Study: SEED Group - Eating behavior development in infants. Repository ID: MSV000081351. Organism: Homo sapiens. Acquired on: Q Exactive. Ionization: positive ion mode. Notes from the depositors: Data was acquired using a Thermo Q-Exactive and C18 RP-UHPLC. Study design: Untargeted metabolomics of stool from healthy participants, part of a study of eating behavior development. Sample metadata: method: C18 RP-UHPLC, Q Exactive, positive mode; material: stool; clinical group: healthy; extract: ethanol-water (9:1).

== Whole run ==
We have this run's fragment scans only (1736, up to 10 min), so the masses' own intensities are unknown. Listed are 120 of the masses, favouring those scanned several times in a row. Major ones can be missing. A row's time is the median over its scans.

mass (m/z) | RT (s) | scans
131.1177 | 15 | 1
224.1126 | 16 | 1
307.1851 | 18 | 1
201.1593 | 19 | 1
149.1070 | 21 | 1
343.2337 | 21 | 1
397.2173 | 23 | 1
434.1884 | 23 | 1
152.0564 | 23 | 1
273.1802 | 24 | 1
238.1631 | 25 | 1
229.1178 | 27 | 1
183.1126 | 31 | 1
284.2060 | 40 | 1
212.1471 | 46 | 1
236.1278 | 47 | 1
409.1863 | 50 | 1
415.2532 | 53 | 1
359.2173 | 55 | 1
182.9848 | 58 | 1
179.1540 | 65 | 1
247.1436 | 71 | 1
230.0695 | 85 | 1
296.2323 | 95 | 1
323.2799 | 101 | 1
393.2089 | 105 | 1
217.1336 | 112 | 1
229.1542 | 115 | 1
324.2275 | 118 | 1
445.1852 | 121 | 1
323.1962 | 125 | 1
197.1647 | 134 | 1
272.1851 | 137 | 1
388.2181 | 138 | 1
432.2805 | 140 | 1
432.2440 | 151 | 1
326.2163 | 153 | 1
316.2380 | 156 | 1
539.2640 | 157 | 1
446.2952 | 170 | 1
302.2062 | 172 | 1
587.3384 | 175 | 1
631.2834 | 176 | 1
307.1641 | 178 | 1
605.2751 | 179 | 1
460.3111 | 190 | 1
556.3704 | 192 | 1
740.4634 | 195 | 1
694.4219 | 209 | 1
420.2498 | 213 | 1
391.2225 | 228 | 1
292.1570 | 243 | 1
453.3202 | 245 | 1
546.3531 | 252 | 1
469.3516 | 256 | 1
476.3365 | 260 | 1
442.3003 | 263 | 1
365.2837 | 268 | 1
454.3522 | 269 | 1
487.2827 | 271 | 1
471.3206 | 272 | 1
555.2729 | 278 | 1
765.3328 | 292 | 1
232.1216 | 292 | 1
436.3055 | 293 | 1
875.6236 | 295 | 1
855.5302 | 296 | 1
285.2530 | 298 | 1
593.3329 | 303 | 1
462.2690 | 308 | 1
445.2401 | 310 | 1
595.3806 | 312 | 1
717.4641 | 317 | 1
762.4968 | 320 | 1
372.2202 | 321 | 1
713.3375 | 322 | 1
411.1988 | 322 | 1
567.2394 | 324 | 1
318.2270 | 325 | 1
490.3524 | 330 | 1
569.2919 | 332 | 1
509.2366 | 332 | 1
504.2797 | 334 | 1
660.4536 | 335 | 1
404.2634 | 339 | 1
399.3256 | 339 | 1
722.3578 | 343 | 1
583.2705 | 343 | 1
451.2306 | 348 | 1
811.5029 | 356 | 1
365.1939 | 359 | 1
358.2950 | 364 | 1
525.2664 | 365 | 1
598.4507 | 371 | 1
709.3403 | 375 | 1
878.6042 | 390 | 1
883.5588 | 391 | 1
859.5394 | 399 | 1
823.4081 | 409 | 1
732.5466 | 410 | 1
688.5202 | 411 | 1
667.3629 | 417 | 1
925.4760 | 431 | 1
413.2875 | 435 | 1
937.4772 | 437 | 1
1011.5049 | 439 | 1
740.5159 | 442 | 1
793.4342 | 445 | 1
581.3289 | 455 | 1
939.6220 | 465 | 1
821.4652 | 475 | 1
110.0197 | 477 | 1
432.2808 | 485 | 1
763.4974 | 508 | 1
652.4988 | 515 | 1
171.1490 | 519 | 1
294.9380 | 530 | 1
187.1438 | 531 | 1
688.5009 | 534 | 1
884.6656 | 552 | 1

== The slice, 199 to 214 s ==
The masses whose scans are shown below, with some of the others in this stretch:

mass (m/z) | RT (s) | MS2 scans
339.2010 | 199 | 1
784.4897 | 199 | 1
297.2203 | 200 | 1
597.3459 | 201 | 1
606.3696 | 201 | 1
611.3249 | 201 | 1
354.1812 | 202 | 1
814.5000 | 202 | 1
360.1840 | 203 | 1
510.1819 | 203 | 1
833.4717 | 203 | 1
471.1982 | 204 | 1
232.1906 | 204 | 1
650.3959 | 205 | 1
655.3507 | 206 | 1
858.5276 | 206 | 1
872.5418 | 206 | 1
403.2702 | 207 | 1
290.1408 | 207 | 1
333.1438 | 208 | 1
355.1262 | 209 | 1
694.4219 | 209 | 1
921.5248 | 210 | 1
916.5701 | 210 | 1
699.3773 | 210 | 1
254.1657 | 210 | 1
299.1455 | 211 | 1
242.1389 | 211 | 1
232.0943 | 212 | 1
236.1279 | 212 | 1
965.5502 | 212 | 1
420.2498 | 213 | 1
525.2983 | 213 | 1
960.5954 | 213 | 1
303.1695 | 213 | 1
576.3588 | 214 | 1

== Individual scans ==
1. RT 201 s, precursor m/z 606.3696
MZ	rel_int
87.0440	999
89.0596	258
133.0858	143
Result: C26H56NO14+; most likely C26H52O14 as [M+NH4]+. No structure assigned. (p = 1.00).
Chance of each structure for C26H52O14 [M+NH4]+:
CC(=O)OCCOCCOCCOCCOCCOCCOCCOCCOCCOCCOCCOCCO (in silico), p=0.23
none of these, p=0.77
Peak assignments:
m/z 87.0440 C4H7O2+
m/z 89.0596 C4H9O2+

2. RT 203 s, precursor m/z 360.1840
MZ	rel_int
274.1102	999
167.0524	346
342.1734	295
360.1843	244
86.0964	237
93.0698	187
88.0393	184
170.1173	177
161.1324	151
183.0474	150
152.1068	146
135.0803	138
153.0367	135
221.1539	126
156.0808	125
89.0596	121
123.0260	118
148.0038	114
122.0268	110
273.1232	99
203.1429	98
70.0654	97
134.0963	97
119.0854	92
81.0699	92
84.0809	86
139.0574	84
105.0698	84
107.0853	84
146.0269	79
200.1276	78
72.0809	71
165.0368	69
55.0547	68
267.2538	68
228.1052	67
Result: C17H30NO5S+; most likely C17H29NO5S as [M+H]+. No structure assigned. (p = 0.93).
Peak assignments:
m/z 55.0547 C4H7+
m/z 70.0654 C4H8N+
m/z 72.0809 C4H10N+
m/z 81.0699 C6H9+
m/z 84.0809 C5H10N+
m/z 86.0964 C5H12N+
m/z 88.0393 C3H6NO2+
m/z 93.0698 C7H9+
m/z 105.0698 C8H9+
m/z 107.0853 C8H11+
m/z 119.0854 C9H11+
m/z 122.0268 C3H8NO2S+
m/z 123.0260 C7H7S+
m/z 134.0963 C9H12N+
m/z 135.0803 C9H11O+
m/z 139.0574 C8H11S+
m/z 146.0269 C5H8NO2S+
m/z 152.1068 C9H14NO+
m/z 153.0367 C8H9OS+
m/z 156.0808 C11H10N+
m/z 161.1324 C12H17+
m/z 165.0368 C9H9OS+
m/z 167.0524 C9H11OS+
m/z 170.1173 C9H16NO2+
m/z 183.0474 C9H11O2S+
m/z 200.1276 C10H18NO3+
m/z 203.1429 C14H19O+
m/z 221.1539 C14H21O2+
m/z 228.1052 C11H18NO2S+
m/z 274.1102 C12H20NO4S+ (C5H10O lost)
m/z 342.1734 C17H28NO4S+ (H2O lost)
m/z 360.1843 C17H30NO5S+ precursor

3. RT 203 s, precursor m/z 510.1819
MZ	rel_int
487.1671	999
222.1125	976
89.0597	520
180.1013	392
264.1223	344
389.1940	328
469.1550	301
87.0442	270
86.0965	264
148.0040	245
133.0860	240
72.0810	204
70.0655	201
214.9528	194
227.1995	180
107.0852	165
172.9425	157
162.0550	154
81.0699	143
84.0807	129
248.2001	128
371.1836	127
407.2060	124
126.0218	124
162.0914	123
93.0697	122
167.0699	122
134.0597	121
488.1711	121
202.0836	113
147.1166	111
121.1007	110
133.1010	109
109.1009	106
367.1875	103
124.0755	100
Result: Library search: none. No confident formula. Low-mass fragments fit 147.1166 C11H15+, 124.0755 C7H10NO+, 121.1007 C9H13+, 109.1009 C8H13+, 107.0852 C8H11+, 93.0697 C7H9+, 89.0597 C4H9O2+, 87.0442 C4H7O2+, 86.0965 C5H12N+, 84.0807 C5H10N+, 81.0699 C6H9+, 72.0810 C4H10N+, 70.0655 C4H8N+. Often a marker: 89.0597 (polyethylene glycol unit), 86.0965 (leucine or isoleucine immonium), 70.0655 (proline immonium); isomers are possible.

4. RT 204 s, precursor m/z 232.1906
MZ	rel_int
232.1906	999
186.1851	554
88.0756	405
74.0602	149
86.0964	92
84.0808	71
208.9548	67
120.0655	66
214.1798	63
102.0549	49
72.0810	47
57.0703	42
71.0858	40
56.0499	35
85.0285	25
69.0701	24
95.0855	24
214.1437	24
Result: C12H26NO3+; most likely C12H25NO3 as [M+H]+. No structure assigned. (p = 0.96). Likely class: Carboxylic acids and derivatives.
Chance of each structure for C12H25NO3 [M+H]+:
CCCCCCCCN(CCO)CC(=O)O (in silico), p=0.15
none of these, p=0.85
Peak assignments:
m/z 56.0499 C3H6N+
m/z 57.0703 C4H9+
m/z 69.0701 C5H9+
m/z 71.0858 C5H11+
m/z 72.0810 C4H10N+
m/z 74.0602 C3H8NO+
m/z 84.0808 C5H10N+
m/z 85.0285 C4H5O2+
m/z 86.0964 C5H12N+
m/z 88.0756 C4H10NO+
m/z 95.0855 C7H11+
m/z 102.0549 C4H8NO2+
m/z 120.0655 C4H10NO3+
m/z 186.1851 C11H24NO+ (CH2O2 lost)
m/z 214.1798 C12H24NO2+ (H2O lost)
m/z 232.1906 C12H26NO3+ precursor

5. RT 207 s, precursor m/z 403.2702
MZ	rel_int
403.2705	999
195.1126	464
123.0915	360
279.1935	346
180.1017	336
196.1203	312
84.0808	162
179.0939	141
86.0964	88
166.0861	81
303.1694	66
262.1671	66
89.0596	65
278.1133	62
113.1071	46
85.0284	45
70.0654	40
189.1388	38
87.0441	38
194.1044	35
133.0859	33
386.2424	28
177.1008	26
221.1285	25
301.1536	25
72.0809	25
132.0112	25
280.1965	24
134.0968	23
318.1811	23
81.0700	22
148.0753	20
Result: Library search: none. Formula candidates: C22H35N4O3+, score 0.85. The first would be C22H34N4O3 as [M+H]+. If C22H35N4O3+: assigned product ions: 386.2424 C22H32N3O3+, 318.1811 C17H24N3O3+, 303.1694 C17H23N2O3+, 301.1536 C17H21N2O3+, 221.1285 C12H17N2O2+, 195.1126 C10H15N2O2+, 189.1388 C12H17N2+, 180.1017 C10H14NO2+, 166.0861 C9H12NO2+, 148.0753 C9H10NO+, 134.0968 C9H12N+, 123.0915 C7H11N2+, 113.1071 C6H13N2+, 87.0441 C4H7O2+, 86.0964 C5H12N+, 85.0284 C4H5O2+, 84.0808 C5H10N+, 81.0700 C6H9+, 72.0809 C4H10N+, 70.0654 C4H8N+.

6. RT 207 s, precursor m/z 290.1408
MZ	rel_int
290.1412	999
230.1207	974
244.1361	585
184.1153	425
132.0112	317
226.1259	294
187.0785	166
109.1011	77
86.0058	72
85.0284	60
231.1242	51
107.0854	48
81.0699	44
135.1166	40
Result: C13H24NO4S+; most likely C13H23NO4S as [M+H]+. No structure assigned. (p = 0.71). Likely class: Carboxylic acids and derivatives.
Peak assignments:
m/z 81.0699 C6H9+
m/z 85.0284 C4H5O2+
m/z 86.0058 C3H4NS+
m/z 107.0854 C8H11+
m/z 109.1011 C8H13+
m/z 132.0112 C4H6NO2S+
m/z 135.1166 C10H15+
m/z 184.1153 C10H18NS+
m/z 187.0785 C9H15O2S+
m/z 226.1259 C12H20NOS+ (CH2O2 + H2O lost)
m/z 230.1207 C11H20NO2S+ (C2H4O2 lost)
m/z 244.1361 C12H22NO2S+ (CH2O2 lost)
m/z 290.1412 C13H24NO4S+ precursor

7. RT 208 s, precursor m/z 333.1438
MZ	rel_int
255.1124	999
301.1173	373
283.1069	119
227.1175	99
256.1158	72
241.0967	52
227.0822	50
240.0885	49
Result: C17H21N2O5+; most likely C17H20N2O5 as [M+H]+. No structure assigned. (p = 0.99).
Peak assignments:
m/z 227.0822 C13H11N2O2+
m/z 227.1175 C14H15N2O+
m/z 241.0967 C14H13N2O2+ (C3H8O3 lost)
m/z 255.1124 C15H15N2O2+ (C2H6O3 lost)
m/z 283.1069 C16H15N2O3+
m/z 301.1173 C16H17N2O4+ (CH4O lost)

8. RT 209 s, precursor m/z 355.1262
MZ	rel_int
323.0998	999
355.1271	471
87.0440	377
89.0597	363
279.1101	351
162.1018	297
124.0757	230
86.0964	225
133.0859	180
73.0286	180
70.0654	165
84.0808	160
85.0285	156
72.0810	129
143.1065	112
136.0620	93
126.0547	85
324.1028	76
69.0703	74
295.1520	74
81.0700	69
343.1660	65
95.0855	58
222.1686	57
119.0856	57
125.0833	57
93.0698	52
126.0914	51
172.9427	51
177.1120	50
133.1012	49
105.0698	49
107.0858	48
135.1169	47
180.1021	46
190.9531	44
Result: Comes out with scan 7, and the two masses fit one molecule, C17H20N2O5, as [M+H]+ there and [M+Na]+ here. That would make the ion C17H20N2NaO5+.
Peak assignments:
m/z 69.0703 C5H9+
m/z 70.0654 C4H8N+
m/z 72.0810 C4H10N+
m/z 73.0286 C3H5O2+
m/z 81.0700 C6H9+
m/z 84.0808 C5H10N+
m/z 85.0285 C4H5O2+
m/z 86.0964 C5H12N+
m/z 87.0440 C4H7O2+
m/z 93.0698 C7H9+
m/z 95.0855 C7H11+
m/z 105.0698 C8H9+
m/z 107.0858 C8H11+
m/z 119.0856 C9H11+
m/z 124.0757 C7H10NO+
m/z 126.0547 C6H8NO2+
m/z 126.0914 C7H12NO+
m/z 135.1169 C10H15+
m/z 143.1065 C8H15O2+
m/z 180.1021 C10H14NO2+
m/z 279.1101 C15H16N2NaO2+ (C2H4O3 lost)
m/z 323.0998 C16H16N2NaO4+ (CH4O lost)
m/z 355.1271 C17H20N2NaO5+ precursor

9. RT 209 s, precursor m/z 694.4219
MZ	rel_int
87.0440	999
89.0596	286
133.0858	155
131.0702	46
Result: C30H64NO16+; most likely C30H60O16 as [M+NH4]+. No structure assigned. (p = 0.98). Likely class: Organooxygen compounds.
Chance of each structure for C30H60O16 [M+NH4]+:
CC(=O)OCCOCCOCCOCCOCCOCCOCCOCCOCCOCCOCCOCCOCCOCCO (in silico), p=0.18
none of these, p=0.82
Peak assignments:
m/z 87.0440 C4H7O2+
m/z 89.0596 C4H9O2+
m/z 131.0702 C6H11O3+

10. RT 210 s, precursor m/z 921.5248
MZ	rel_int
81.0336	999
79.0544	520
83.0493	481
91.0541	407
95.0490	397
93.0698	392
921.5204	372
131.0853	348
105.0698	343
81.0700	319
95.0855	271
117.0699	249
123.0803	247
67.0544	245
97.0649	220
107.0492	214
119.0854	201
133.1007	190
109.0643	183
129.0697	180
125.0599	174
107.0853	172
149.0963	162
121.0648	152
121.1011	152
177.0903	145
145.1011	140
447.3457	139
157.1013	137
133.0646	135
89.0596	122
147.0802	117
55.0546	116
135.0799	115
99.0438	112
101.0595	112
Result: Tentatively OCCOCCOCCOCCOCCOCCOCCOCCOCCOCCOCCOCCOCCOCCOCCOCCOCCOCCOCCOCCO (C40H82O21, [M+Na]+). This scan alone may not settle the call. (p = 0.60).
Chance of each structure for C40H82O21 [M+Na]+:
OCCOCCOCCOCCOCCOCCOCCOCCOCCOCCOCCOCCOCCOCCOCCOCCOCCOCCOCCOCCO, p=0.60
none of these, p=0.40
Peak assignments:
m/z 55.0546 C4H7+
m/z 67.0544 C5H7+
m/z 79.0544 C6H7+
m/z 81.0336 C5H5O+
m/z 81.0700 C6H9+
m/z 83.0493 C5H7O+
m/z 89.0596 C4H9O2+
m/z 91.0541 C7H7+
m/z 93.0698 C7H9+
m/z 95.0490 C6H7O+
m/z 95.0855 C7H11+
m/z 97.0649 C6H9O+
m/z 99.0438 C5H7O2+
m/z 101.0595 C5H9O2+
m/z 105.0698 C8H9+
m/z 107.0492 C7H7O+
m/z 107.0853 C8H11+
m/z 109.0643 C7H9O+
m/z 117.0699 C9H9+
m/z 119.0854 C9H11+
m/z 121.0648 C8H9O+
m/z 121.1011 C9H13+
m/z 123.0803 C8H11O+
m/z 125.0599 C7H9O2+
m/z 129.0697 C10H9+
m/z 131.0853 C10H11+
m/z 133.0646 C9H9O+
m/z 135.0799 C9H11O+
m/z 145.1011 C11H13+
m/z 147.0802 C10H11O+
m/z 149.0963 C10H13O+
m/z 157.1013 C12H13+
m/z 177.0903 C11H13O2+
m/z 921.5204 C40H82NaO21+ precursor

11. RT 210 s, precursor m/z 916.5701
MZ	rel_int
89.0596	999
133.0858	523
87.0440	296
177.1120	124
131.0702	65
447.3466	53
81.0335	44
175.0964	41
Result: Appears at about the same time as scan 10, and together they fit one molecule, C40H82O21, as [M+Na]+ there and [M+NH4]+ here. [M+NH4]+ of C40H82O21, probably OCCOCCOCCOCCOCCOCCOCCOCCOCCOCCOCCOCCOCCOCCOCCOCCOCCOCCOCCOCCO. (p = 0.76). Likely class: Organooxygen compounds.
Chance of each structure for C40H82O21 [M+NH4]+:
OCCOCCOCCOCCOCCOCCOCCOCCOCCOCCOCCOCCOCCOCCOCCOCCOCCOCCOCCOCCO, p=0.76
none of these, p=0.24
Peak assignments:
m/z 81.0335 C5H5O+
m/z 87.0440 C4H7O2+
m/z 89.0596 C4H9O2+
m/z 131.0702 C6H11O3+
m/z 175.0964 C8H15O4+
m/z 177.1120 C8H17O4+
m/z 447.3466 C28H47O4+

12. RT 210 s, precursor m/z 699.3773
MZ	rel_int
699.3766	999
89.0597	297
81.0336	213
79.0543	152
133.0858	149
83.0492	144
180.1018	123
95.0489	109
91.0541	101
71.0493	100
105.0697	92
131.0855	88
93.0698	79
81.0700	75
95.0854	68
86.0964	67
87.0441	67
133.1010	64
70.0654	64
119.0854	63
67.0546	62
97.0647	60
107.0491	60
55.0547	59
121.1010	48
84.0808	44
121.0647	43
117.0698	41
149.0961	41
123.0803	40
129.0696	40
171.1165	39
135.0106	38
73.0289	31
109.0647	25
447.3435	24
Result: Appears at about the same time as scan 9, and the two masses fit one molecule, C30H60O16, as [M+NH4]+ there and [M+Na]+ here. Going by this scan only: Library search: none. No confident formula. Low-mass fragments fit 171.1165 C13H15+, 149.0961 C10H13O+, 131.0855 C10H11+, 129.0696 C10H9+, 123.0803 C8H11O+, 121.1010 C9H13+, 121.0647 C8H9O+, 119.0854 C9H11+, 117.0698 C9H9+, 109.0647 C7H9O+, 107.0491 C7H7O+, 105.0697 C8H9+, 97.0647 C6H9O+, 95.0854 C7H11+, 95.0489 C6H7O+, 93.0698 C7H9+, 91.0541 C7H7+, 89.0597 C4H9O2+, 87.0441 C4H7O2+, 86.0964 C5H12N+, 84.0808 C5H10N+, 83.0492 C5H7O+, 81.0700 C6H9+, 81.0336 C5H5O+, 79.0543 C6H7+, 73.0289 C3H5O2+, 71.0493 C4H7O+, 70.0654 C4H8N+, 67.0546 C5H7+, 55.0547 C4H7+. Often a marker: 91.0541 (benzyl or tropylium), 89.0597 (polyethylene glycol unit), 86.0964 (leucine or isoleucine immonium); isomers are possible.

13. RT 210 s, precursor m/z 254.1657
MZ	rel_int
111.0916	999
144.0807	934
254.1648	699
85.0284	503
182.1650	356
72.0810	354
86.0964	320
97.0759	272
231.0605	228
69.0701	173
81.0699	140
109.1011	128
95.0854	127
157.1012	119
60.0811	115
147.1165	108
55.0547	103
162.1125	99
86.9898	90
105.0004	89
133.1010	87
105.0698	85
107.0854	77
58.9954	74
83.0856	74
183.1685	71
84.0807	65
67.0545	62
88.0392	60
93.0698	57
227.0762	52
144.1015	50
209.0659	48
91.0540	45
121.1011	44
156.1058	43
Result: Ion formula probably C16H20N3+. This scan alone may not settle the call. (p = 0.54).
Peak assignments:
m/z 55.0547 C4H7+
m/z 60.0811 C3H10N+
m/z 67.0545 C5H7+
m/z 69.0701 C5H9+
m/z 72.0810 C4H10N+
m/z 81.0699 C6H9+
m/z 83.0856 C6H11+
m/z 84.0807 C5H10N+
m/z 86.0964 C5H12N+
m/z 91.0540 C7H7+
m/z 93.0698 C7H9+
m/z 95.0854 C7H11+
m/z 97.0759 C5H9N2+
m/z 105.0698 C8H9+
m/z 107.0854 C8H11+
m/z 109.1011 C8H13+
m/z 111.0916 C6H11N2+
m/z 121.1011 C9H13+
m/z 144.0807 C10H10N+
m/z 147.1165 C11H15+
m/z 157.1012 C12H13+ (C4H7N3 lost)
m/z 254.1648 C16H20N3+ precursor

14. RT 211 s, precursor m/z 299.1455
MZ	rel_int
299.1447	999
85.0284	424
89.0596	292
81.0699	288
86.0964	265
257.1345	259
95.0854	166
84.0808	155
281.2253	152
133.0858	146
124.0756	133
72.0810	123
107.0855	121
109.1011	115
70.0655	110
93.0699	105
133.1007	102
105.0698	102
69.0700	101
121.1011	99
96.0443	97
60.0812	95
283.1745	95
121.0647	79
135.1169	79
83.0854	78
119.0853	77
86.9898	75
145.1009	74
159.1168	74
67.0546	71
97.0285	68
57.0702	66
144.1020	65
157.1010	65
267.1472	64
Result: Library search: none. No confident formula. Mass differences fit C2H2O to 257.1345. Low-mass fragments fit 159.1168 C12H15+, 157.1010 C12H13+, 145.1009 C11H13+, 135.1169 C10H15+, 121.1011 C9H13+, 121.0647 C8H9O+, 119.0853 C9H11+, 109.1011 C8H13+, 107.0855 C8H11+, 105.0698 C8H9+, 97.0285 C5H5O2+, 96.0443 C5H6NO+, 95.0854 C7H11+, 93.0699 C7H9+, 89.0596 C4H9O2+, 86.0964 C5H12N+, 85.0284 C4H5O2+, 84.0808 C5H10N+, 83.0854 C6H11+, 81.0699 C6H9+, 72.0810 C4H10N+, 70.0655 C4H8N+, 69.0700 C5H9+, 67.0546 C5H7+, 60.0812 C3H10N+, 57.0702 C4H9+. Often a marker: 89.0596 (polyethylene glycol unit), 86.0964 (leucine or isoleucine immonium), 85.0284 (the acylcarnitine marker); isomers are possible.

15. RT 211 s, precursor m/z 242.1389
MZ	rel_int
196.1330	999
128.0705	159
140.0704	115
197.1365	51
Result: C12H20NO4+; most likely C12H19NO4 as [M+H]+. No structure assigned. (p = 0.98). Likely class: Carboxylic acids and derivatives.
Chance of each structure for C12H19NO4 [M+H]+:
2-(3-ethyl-4-hydroxy-5-oxo-2H-pyrrol-1-yl)hexanoic acid, CCCCC(C(=O)O)N1CC(CC)=C(O)C1=O, p=0.05
4-methyl-2-(4-methyl-2,6-dioxopiperidin-1-yl)pentanoic acid, CC(C)CC(C(=O)O)N1C(=O)CC(C)CC1=O, p=0.05
2-(2,7-dioxoazepan-1-yl)-3-methylpentanoic acid, CCC(C)C(C(=O)O)N1C(=O)CCCCC1=O, p=0.04
CC(=O)C1CCC(=O)N1C(CC(C)C)C(=O)O (in silico), p=0.04
none of these, p=0.82
Peak assignments:
m/z 128.0705 C6H10NO2+
m/z 140.0704 C7H10NO2+
m/z 196.1330 C11H18NO2+ (CH2O2 lost)

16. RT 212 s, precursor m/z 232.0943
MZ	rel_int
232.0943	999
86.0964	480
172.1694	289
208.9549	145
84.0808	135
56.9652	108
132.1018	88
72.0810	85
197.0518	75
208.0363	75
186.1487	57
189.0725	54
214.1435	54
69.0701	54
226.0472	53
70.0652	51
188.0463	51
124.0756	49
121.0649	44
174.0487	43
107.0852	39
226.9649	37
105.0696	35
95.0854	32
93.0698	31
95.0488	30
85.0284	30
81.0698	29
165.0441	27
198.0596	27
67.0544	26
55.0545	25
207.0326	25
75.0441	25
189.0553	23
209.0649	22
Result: Ion formula C11H15NNaO3+; adduct and structure open. Another ion of the same compound would help confirm this.

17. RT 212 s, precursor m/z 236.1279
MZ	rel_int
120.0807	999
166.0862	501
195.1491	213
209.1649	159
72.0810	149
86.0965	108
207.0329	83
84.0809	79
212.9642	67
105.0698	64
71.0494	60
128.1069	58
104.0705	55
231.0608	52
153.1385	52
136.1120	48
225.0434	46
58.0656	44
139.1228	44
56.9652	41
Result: C13H18NO3+; most likely C13H17NO3 as [M+H]+. No structure assigned. (p = 0.94). Likely class: Carboxylic acids and derivatives.
Chance of each structure for C13H17NO3 [M+H]+:
Phe-C4:0, CCCC(=O)NC(Cc1ccccc1)C(=O)O, p=0.32
2-(2-methylpropanoylamino)-3-phenylpropanoic acid, CC(C)C(=O)NC(Cc1ccccc1)C(=O)O, p=0.15
none of these, p=0.53
Peak assignments:
m/z 58.0656 C3H8N+
m/z 71.0494 C4H7O+
m/z 72.0810 C4H10N+
m/z 84.0809 C5H10N+
m/z 86.0965 C5H12N+
m/z 104.0705 C4H10NO2+
m/z 105.0698 C8H9+
m/z 120.0807 C8H10N+
m/z 128.1069 C7H14NO+
m/z 136.1120 C9H14N+
m/z 166.0862 C9H12NO2+ (C4H6O lost)

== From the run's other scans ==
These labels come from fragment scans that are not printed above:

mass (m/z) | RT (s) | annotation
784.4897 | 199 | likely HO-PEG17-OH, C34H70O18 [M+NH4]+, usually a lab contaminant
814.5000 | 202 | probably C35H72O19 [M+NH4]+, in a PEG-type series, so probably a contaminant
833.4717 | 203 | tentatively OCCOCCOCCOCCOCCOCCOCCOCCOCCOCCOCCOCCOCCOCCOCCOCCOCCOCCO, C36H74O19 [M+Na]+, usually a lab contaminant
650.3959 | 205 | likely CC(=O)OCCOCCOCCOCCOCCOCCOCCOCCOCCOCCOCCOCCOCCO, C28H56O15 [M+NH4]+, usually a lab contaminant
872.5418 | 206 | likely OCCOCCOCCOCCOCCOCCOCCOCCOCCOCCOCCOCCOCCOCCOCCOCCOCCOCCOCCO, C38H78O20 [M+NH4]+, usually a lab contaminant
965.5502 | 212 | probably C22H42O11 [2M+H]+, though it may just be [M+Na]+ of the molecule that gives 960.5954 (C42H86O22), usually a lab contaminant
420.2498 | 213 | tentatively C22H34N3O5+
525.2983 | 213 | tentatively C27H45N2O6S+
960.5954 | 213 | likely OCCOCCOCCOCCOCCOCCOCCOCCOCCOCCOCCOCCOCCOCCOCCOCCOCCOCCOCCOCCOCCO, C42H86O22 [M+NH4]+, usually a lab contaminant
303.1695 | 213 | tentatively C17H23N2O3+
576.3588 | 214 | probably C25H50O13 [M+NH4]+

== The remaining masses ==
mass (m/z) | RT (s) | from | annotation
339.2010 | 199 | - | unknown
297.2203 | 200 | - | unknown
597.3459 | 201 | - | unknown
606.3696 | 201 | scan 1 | probably C26H52O14 [M+NH4]+, in a PEG-type series, so probably a contaminant
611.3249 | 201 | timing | probably [M+Na]+ of the molecule that gives 606.3696 (C26H52O14), in a PEG-type series, so probably a contaminant
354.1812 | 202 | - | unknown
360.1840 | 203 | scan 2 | probably C17H29NO5S [M+H]+
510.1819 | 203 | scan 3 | unknown
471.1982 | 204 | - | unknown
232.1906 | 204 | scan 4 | probably C12H25NO3 [M+H]+
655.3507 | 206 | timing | probably [M+Na]+ of the molecule that gives 650.3959 (C28H56O15), usually a lab contaminant
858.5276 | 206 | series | probably an ethoxylated polymer, in a series 44.026 Da apart in neutral mass
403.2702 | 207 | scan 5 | unknown
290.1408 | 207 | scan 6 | probably C13H23NO4S [M+H]+
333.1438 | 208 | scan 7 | probably C17H20N2O5 [M+H]+
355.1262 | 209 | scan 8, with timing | probably [M+Na]+ of the molecule that gives 333.1438 (C17H20N2O5)
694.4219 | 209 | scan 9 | probably C30H60O16 [M+NH4]+, in a PEG-type series, so probably a contaminant
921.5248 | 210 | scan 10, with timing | probably [M+Na]+ of the molecule that gives 916.5701 (C40H82O21), usually a lab contaminant
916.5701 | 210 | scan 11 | likely OCCOCCOCCOCCOCCOCCOCCOCCOCCOCCOCCOCCOCCOCCOCCOCCOCCOCCOCCOCCO, C40H82O21 [M+NH4]+, usually a lab contaminant
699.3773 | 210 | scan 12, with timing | probably [M+Na]+ of the molecule that gives 694.4219 (C30H60O16), in a PEG-type series, so probably a contaminant
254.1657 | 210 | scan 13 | tentatively C16H20N3+
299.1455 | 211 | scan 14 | unknown
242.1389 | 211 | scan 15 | probably C12H19NO4 [M+H]+
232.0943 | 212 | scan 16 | probably C11H15NNaO3+
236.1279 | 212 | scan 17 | probably C13H17NO3 [M+H]+

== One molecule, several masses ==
- At 201 s, 2 masses probably come from one molecule, C26H52O14, in a PEG-type series, so probably a contaminant: 606.3696 [M+NH4]+ and 611.3249 [M+Na]+.
- At 205 s, 2 masses probably come from one molecule, likely CC(=O)OCCOCCOCCOCCOCCOCCOCCOCCOCCOCCOCCOCCOCCO (C28H56O15), usually a lab contaminant: 650.3959 [M+NH4]+ and 655.3507 [M+Na]+.
- At 208 s, 2 masses probably come from one molecule, C17H20N2O5: 333.1438 [M+H]+ and 355.1262 [M+Na]+.
- At 209 s, 2 masses probably come from one molecule, C30H60O16, in a PEG-type series, so probably a contaminant: 694.4219 [M+NH4]+ and 699.3773 [M+Na]+.
- At 210 s, 2 masses probably come from one molecule, likely OCCOCCOCCOCCOCCOCCOCCOCCOCCOCCOCCOCCOCCOCCOCCOCCOCCOCCOCCOCCO (C40H82O21), usually a lab contaminant: 916.5701 [M+NH4]+ and 921.5248 [M+Na]+.